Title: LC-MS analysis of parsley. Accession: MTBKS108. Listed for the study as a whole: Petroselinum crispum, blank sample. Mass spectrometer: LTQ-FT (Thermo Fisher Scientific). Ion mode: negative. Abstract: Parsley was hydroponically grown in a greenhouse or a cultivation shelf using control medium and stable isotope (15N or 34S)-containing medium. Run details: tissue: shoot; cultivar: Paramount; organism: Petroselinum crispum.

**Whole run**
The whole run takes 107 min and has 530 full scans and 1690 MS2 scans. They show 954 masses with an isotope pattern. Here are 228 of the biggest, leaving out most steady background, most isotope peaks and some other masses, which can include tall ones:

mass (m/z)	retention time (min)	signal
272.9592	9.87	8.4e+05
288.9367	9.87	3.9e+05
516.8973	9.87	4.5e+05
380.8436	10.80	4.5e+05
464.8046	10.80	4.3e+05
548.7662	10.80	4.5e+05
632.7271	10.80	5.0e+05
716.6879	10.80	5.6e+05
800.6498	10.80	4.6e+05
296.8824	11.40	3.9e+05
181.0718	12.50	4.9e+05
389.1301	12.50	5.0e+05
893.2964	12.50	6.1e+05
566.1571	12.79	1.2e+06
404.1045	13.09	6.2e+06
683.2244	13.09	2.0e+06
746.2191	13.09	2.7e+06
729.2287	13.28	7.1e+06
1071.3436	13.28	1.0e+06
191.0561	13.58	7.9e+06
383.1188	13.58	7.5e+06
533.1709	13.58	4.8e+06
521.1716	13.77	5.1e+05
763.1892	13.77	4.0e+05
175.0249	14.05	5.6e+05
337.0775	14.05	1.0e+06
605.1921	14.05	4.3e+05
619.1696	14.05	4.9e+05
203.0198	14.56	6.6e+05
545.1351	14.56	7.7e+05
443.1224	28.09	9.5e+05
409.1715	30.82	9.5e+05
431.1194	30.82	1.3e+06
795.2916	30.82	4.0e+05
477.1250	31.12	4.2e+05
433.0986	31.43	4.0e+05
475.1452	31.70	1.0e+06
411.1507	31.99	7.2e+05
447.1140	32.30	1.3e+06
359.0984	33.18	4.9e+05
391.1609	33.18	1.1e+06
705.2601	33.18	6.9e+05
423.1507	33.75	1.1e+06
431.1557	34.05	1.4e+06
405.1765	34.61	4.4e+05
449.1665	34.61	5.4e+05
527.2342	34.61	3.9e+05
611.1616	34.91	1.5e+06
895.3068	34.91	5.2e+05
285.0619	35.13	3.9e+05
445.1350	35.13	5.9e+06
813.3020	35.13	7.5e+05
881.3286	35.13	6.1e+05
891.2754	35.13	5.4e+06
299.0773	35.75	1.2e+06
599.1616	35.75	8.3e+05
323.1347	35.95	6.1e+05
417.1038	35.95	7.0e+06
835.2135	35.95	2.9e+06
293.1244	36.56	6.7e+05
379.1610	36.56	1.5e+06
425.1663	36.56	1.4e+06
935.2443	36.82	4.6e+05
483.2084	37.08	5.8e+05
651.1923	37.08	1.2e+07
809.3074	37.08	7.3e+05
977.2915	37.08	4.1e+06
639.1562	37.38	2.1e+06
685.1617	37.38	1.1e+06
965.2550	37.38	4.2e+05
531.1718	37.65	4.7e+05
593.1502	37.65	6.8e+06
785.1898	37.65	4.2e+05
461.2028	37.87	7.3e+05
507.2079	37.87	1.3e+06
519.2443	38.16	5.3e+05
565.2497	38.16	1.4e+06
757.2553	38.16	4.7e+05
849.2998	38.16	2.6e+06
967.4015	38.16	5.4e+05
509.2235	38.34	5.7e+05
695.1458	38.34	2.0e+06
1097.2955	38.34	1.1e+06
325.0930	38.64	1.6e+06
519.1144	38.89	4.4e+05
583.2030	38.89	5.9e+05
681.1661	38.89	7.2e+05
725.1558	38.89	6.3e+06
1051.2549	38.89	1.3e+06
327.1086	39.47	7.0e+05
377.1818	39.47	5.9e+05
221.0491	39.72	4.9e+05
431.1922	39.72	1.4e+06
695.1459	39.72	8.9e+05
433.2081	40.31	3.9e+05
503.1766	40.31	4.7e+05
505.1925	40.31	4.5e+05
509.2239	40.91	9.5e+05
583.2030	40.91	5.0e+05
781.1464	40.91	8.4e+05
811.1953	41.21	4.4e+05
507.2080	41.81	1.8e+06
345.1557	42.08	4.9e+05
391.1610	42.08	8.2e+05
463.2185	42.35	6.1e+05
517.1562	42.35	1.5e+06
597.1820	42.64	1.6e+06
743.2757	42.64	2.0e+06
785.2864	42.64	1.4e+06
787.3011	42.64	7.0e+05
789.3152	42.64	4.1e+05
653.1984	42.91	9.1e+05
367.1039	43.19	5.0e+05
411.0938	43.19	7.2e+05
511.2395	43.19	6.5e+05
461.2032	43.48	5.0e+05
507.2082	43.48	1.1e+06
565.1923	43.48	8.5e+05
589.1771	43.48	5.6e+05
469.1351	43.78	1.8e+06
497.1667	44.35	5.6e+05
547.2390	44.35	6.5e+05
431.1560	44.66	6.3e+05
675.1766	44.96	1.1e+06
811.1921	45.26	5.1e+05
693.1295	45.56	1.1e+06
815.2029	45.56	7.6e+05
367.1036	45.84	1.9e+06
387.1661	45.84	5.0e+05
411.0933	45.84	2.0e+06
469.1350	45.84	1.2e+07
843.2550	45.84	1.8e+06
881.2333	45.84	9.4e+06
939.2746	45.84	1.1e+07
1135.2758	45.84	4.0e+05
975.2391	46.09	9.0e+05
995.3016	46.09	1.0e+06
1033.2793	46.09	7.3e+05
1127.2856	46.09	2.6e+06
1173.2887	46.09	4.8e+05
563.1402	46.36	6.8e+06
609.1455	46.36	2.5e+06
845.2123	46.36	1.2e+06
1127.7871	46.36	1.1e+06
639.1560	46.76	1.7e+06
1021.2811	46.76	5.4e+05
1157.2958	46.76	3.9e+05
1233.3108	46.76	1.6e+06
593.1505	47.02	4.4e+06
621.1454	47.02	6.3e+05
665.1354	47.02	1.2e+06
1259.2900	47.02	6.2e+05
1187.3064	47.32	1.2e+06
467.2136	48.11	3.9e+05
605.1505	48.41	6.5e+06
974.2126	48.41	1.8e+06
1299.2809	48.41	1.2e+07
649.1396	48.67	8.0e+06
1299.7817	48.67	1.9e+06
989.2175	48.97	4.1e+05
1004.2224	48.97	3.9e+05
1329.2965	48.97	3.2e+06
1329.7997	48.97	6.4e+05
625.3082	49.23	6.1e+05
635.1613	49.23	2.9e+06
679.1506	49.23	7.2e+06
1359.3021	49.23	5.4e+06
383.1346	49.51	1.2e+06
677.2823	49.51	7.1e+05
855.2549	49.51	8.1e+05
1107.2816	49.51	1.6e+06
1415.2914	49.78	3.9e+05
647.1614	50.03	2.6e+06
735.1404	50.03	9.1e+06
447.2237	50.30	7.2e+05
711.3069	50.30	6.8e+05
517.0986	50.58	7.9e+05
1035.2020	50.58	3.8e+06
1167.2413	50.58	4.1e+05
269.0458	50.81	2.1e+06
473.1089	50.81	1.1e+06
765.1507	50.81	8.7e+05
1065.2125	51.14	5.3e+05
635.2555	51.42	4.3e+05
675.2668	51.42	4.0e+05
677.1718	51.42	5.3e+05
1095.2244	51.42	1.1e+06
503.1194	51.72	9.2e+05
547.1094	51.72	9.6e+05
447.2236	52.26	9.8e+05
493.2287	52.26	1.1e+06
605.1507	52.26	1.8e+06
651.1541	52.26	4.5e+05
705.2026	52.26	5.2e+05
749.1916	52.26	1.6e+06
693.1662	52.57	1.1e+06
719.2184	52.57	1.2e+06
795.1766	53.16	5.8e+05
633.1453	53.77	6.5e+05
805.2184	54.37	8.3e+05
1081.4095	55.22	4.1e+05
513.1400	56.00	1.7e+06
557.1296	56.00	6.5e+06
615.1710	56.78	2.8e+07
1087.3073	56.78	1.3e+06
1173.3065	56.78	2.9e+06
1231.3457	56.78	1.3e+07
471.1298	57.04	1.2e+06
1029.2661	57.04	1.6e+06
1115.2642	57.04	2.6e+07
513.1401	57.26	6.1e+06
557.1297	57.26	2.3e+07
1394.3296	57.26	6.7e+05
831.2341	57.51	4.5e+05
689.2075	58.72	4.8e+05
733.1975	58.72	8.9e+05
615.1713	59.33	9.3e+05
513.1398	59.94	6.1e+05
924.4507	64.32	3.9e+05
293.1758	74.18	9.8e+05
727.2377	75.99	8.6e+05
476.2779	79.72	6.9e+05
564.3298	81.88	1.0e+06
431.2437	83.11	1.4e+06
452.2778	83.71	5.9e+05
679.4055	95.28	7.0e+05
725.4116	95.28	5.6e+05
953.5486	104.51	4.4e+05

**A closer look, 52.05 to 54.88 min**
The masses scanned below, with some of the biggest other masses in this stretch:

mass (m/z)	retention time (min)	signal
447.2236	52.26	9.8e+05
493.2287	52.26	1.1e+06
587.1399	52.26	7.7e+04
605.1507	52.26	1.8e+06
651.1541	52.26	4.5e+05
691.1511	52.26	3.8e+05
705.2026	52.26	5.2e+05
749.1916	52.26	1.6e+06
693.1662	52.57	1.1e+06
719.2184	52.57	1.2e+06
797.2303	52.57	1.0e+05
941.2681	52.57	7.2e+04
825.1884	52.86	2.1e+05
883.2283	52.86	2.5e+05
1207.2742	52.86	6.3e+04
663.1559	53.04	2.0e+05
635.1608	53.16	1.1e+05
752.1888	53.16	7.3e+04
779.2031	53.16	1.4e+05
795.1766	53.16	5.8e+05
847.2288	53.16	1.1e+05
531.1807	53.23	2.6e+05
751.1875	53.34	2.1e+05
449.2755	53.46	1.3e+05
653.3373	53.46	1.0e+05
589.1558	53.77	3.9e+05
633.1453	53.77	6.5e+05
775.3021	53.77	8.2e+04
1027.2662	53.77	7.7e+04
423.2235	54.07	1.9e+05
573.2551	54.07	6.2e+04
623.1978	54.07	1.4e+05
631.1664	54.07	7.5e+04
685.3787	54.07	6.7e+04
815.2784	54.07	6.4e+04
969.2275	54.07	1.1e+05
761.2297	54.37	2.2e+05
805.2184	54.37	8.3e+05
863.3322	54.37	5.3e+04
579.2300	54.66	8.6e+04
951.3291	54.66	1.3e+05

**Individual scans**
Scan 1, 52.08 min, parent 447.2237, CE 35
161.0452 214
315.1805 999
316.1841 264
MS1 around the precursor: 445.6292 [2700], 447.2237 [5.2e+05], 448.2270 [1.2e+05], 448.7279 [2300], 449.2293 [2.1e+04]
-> C21H35O10-; most likely C21H36O10 as [M-H]-. No structure assigned. (p = 0.98).
Annotated peaks:
m/z 161.0452 C6H9O5-
m/z 315.1805 C16H27O6-
Structure candidates for C21H36O10 [M-H]-, most likely first:
CC1(C)C2CCC1(C)C(OC1OC(COC3OCC(O)(CO)C3O)C(O)C(O)C1O)C2, p=0.06
CC1(C)C2CCC(COC3OC(COC4OCC(O)(CO)C4O)C(O)C(O)C3O)C1C2, p=0.05
Linalyl beta-vicianoside, C=CC(C)(CCC=C(C)C)OC1OC(COC2OCC(O)C(O)C2O)C(O)C(O)C1O, p=0.04
not listed, p=0.85

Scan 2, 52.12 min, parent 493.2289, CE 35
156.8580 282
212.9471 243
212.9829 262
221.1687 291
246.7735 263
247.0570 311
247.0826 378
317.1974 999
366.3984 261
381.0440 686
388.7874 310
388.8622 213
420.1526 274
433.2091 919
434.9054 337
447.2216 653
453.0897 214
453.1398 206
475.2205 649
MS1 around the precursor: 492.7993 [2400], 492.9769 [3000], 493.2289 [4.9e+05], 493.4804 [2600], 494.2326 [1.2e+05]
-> Appears at about the same time as scan 1, and together they fit one molecule, C21H36O10, as [M-H]- there and [M+HCOO]- here. So this ion is probably C22H37O12-.

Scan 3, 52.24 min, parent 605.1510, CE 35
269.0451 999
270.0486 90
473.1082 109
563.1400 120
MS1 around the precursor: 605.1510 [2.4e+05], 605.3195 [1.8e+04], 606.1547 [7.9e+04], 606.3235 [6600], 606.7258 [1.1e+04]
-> C28H29O15-; most likely C28H30O15 as [M-H]-. No structure assigned. (p = 0.98).
Annotated peaks:
m/z 269.0451 C15H9O5-
m/z 473.1082 C23H21O11-
m/z 563.1400 C26H27O14-
Structure candidates for C28H30O15 [M-H]-, most likely first:
6''-Acetylapiin, CC(=O)OCC1OC(Oc2cc(O)c3c(=O)cc(-c4ccc(O)cc4)oc3c2)C(OC2OCC(O)(CO)C2O)C(O)C1O, p=0.15
not listed, p=0.85

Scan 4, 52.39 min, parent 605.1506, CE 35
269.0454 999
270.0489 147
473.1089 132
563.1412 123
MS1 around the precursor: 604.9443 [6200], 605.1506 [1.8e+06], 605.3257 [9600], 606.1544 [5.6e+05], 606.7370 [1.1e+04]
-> C28H29O15-; most likely C28H30O15 as [M-H]-. No structure assigned. (p = 0.97).
Annotated peaks:
m/z 269.0454 C15H9O5-
m/z 473.1089 C23H21O11-
m/z 563.1412 C26H27O14-
Structure candidates for C28H30O15 [M-H]-, most likely first:
6''-Acetylapiin, CC(=O)OCC1OC(Oc2cc(O)c3c(=O)cc(-c4ccc(O)cc4)oc3c2)C(OC2OCC(O)(CO)C2O)C(O)C1O, p=0.15
not listed, p=0.85

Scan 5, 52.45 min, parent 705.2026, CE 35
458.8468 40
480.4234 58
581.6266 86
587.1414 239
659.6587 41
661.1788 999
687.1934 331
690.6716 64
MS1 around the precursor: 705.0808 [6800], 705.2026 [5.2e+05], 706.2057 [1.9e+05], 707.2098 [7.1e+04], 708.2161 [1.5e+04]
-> Losses from the precursor: H2O to 687.1934. Candidate ion formulas, none certain: C46H29N2O6- 0.09. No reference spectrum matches.

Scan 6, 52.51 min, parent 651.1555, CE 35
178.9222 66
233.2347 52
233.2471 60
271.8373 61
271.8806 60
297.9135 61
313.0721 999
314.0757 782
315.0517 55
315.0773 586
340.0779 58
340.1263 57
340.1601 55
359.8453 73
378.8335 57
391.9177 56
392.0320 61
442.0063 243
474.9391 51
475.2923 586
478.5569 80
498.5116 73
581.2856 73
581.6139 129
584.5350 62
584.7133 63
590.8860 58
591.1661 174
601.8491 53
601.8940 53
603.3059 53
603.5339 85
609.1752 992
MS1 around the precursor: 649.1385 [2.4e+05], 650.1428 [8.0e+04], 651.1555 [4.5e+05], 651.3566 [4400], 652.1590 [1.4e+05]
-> This mass peaks at the same time as that of scan 3, and together they fit one molecule, C28H30O15, as [M-H]- there and [M+HCOO]- here. That would make the ion C29H31O17-.

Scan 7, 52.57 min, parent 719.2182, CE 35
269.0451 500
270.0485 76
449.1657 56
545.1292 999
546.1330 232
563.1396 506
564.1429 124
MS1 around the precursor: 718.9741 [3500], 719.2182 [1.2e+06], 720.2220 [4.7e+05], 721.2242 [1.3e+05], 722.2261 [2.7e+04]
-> C34H39O17-; most likely C34H40O17 as [M-H]-. No structure assigned. (p = 0.74).
Annotated peaks:
m/z 269.0451 C15H9O5-
m/z 449.1657 C19H29O12-
m/z 545.1292 C26H25O13-
m/z 563.1396 C26H27O14-

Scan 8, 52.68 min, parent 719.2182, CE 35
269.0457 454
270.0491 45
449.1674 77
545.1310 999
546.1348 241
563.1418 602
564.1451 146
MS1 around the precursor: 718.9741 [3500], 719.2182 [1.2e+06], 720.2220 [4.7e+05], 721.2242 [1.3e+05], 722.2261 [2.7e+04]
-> C34H39O17-; most likely C34H40O17 as [M-H]-. No structure assigned. (p = 0.74).
Annotated peaks:
m/z 269.0457 C15H9O5-
m/z 449.1674 C19H29O12-
m/z 545.1310 C26H25O13-
m/z 563.1418 C26H27O14-

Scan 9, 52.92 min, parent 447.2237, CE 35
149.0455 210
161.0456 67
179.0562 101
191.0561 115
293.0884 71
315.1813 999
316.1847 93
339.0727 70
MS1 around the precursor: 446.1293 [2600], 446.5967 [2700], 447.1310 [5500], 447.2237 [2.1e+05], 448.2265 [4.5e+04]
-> C21H35O10-; most likely C21H36O10 as [M-H]-. No structure assigned. (p = 0.95).
Annotated peaks:
m/z 149.0455 C5H9O5-
m/z 161.0456 C6H9O5-
m/z 179.0562 C6H11O6-
m/z 191.0561 C7H11O6-
m/z 293.0884 C11H17O9-
m/z 315.1813 C16H27O6-
Structure candidates for C21H36O10 [M-H]-, most likely first:
CC1(C)C2CCC1(C)C(OC1OC(COC3OCC(O)(CO)C3O)C(O)C(O)C1O)C2, p=0.06
CC1(C)C2CCC(COC3OC(COC4OCC(O)(CO)C4O)C(O)C(O)C3O)C1C2, p=0.05
Linalyl beta-vicianoside, C=CC(C)(CCC=C(C)C)OC1OC(COC2OCC(O)C(O)C2O)C(O)C(O)C1O, p=0.04
not listed, p=0.85

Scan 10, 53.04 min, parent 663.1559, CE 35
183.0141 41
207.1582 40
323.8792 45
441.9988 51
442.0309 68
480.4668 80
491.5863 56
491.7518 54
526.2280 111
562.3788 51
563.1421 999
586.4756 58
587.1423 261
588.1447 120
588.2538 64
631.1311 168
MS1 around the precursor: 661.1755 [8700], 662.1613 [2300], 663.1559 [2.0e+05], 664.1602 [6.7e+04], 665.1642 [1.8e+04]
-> Tentative composition C30H31O17-. (p = 0.55).
Annotated peaks:
m/z 183.0141 C4H7O8-
m/z 563.1421 C26H27O14-
m/z 587.1423 C28H27O14-
m/z 631.1311 C29H27O16-

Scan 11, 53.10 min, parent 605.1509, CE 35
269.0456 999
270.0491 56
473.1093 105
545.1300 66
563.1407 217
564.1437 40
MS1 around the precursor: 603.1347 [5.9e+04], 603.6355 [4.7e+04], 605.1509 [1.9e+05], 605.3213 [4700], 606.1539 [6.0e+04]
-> Ion formula C28H29O15-; adduct and structure open. (p = 1.00).
Annotated peaks:
m/z 269.0456 C15H9O5-
m/z 473.1093 C23H21O11-
m/z 545.1300 C26H25O13-
m/z 563.1407 C26H27O14-

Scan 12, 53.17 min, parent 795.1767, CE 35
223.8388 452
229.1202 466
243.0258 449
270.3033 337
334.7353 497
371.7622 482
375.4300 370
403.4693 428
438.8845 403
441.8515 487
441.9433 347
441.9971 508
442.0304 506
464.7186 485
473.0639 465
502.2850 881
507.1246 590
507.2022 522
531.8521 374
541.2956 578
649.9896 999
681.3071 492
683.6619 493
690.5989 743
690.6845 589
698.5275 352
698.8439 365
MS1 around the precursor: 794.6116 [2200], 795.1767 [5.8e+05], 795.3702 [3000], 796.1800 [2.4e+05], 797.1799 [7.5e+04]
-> Tentative composition C38H35O19-. This scan alone may not settle the call. Some main peaks are unassigned, so the spectrum may be mixed.

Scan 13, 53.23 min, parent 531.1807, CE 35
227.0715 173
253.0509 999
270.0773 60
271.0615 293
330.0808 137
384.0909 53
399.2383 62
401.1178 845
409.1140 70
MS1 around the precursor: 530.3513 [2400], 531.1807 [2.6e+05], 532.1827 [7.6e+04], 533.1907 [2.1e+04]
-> Formula: undetermined. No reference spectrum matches.

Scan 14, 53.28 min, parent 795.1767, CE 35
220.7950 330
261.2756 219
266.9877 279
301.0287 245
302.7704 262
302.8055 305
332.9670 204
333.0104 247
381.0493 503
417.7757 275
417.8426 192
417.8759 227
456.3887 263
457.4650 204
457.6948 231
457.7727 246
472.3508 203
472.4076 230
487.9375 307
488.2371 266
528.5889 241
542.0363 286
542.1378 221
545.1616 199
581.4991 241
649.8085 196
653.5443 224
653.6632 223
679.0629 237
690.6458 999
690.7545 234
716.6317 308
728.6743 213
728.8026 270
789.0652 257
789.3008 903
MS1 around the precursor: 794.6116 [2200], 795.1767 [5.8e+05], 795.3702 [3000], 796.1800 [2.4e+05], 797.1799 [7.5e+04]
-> Tentative composition C38H35O19-. This scan alone may not settle the call. Some main peaks are unassigned, so the spectrum may be mixed.

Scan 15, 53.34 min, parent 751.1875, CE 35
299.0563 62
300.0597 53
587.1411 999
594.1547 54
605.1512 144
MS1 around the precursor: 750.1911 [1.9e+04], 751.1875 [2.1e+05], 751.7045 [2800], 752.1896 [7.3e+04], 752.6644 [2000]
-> C37H35O17-; most likely C37H36O17 as [M-H]-. No structure assigned. (p = 0.72).
Annotated peaks:
m/z 299.0563 C16H11O6-
m/z 587.1411 C28H27O14-
m/z 605.1512 C28H29O15-

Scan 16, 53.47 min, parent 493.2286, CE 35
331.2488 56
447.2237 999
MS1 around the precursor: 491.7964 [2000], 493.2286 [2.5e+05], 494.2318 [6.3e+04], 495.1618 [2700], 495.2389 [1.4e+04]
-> This mass peaks at the same time as that of scan 1, and together they fit one molecule, C21H36O10, as [M-H]- there and [M+HCOO]- here. Going by this scan only: Losses from the precursor: CH2O2 to 447.2237. Candidate ion formulas, none certain: C22H37O12- 0.90; C26H39O5P2- 0.09. If C22H37O12-: assigned ions: 447.2237 C21H35O10-, 331.2488 C18H35O5-. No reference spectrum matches.

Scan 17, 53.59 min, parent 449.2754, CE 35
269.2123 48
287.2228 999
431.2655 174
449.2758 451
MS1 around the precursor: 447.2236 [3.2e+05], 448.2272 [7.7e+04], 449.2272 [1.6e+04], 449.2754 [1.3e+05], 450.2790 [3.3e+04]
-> C22H41O9-; most likely C22H42O9 as [M-H]-. No structure assigned. (p = 0.99).
Annotated peaks:
m/z 269.2123 C16H29O3-
m/z 287.2228 C16H31O4-
m/z 431.2655 C22H39O8-
m/z 449.2758 C22H41O9- precursor

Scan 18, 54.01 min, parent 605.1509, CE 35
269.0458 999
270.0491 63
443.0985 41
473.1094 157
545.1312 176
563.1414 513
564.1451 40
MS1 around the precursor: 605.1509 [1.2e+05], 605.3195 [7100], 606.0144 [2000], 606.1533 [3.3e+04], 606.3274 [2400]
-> Ion formula C28H29O15-; adduct and structure open. (p = 1.00).
Annotated peaks:
m/z 269.0458 C15H9O5-
m/z 443.0985 C22H19O10-
m/z 473.1094 C23H21O11-
m/z 545.1312 C26H25O13-
m/z 563.1414 C26H27O14-

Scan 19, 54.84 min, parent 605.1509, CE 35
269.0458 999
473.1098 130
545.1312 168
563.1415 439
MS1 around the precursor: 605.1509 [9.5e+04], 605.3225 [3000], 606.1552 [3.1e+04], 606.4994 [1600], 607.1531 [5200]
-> Ion formula C28H29O15-; adduct and structure open. (p = 1.00).
Annotated peaks:
m/z 269.0458 C15H9O5-
m/z 473.1098 C23H21O11-
m/z 545.1312 C26H25O13-
m/z 563.1415 C26H27O14-

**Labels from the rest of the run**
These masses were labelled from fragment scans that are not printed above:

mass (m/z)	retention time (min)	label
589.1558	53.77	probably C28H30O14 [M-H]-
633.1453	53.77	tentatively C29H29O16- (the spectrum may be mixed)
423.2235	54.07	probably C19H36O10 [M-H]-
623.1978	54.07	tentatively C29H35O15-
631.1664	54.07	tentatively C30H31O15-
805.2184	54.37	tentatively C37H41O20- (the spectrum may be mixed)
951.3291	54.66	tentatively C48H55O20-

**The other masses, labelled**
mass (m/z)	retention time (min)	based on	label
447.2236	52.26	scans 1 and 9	probably C21H36O10 [M-H]-
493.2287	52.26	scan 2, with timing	probably [M+HCOO]- of the molecule that gives 447.2236 (C21H36O10)
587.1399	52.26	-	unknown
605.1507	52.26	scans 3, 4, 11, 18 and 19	probably C28H30O15 [M-H]-
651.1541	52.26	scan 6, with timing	probably [M+HCOO]- of the molecule that gives 605.1507 (C28H30O15)
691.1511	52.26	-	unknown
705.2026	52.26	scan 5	unknown
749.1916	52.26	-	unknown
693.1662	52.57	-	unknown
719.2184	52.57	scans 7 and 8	probably C34H40O17 [M-H]-
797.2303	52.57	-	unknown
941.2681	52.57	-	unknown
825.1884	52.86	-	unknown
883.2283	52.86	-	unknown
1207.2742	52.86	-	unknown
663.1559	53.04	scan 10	tentatively C30H31O17-
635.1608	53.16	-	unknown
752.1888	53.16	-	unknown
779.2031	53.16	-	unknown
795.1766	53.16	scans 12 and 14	tentatively C38H35O19- (the spectrum may be mixed)
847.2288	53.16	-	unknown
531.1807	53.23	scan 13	unknown
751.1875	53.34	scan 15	probably C37H36O17 [M-H]-
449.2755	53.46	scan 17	probably C22H42O9 [M-H]-
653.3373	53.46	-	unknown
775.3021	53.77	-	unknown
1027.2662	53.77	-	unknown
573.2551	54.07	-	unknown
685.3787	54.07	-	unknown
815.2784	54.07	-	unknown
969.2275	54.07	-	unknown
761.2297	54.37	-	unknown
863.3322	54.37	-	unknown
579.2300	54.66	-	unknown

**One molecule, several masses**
- At 52.26 min, 2 masses probably come from one molecule, C28H30O15: 605.1507 [M-H]- and 651.1541 [M+HCOO]-.
- At 52.26 min, 2 masses probably come from one molecule, C21H36O10: 447.2236 [M-H]- and 493.2287 [M+HCOO]-.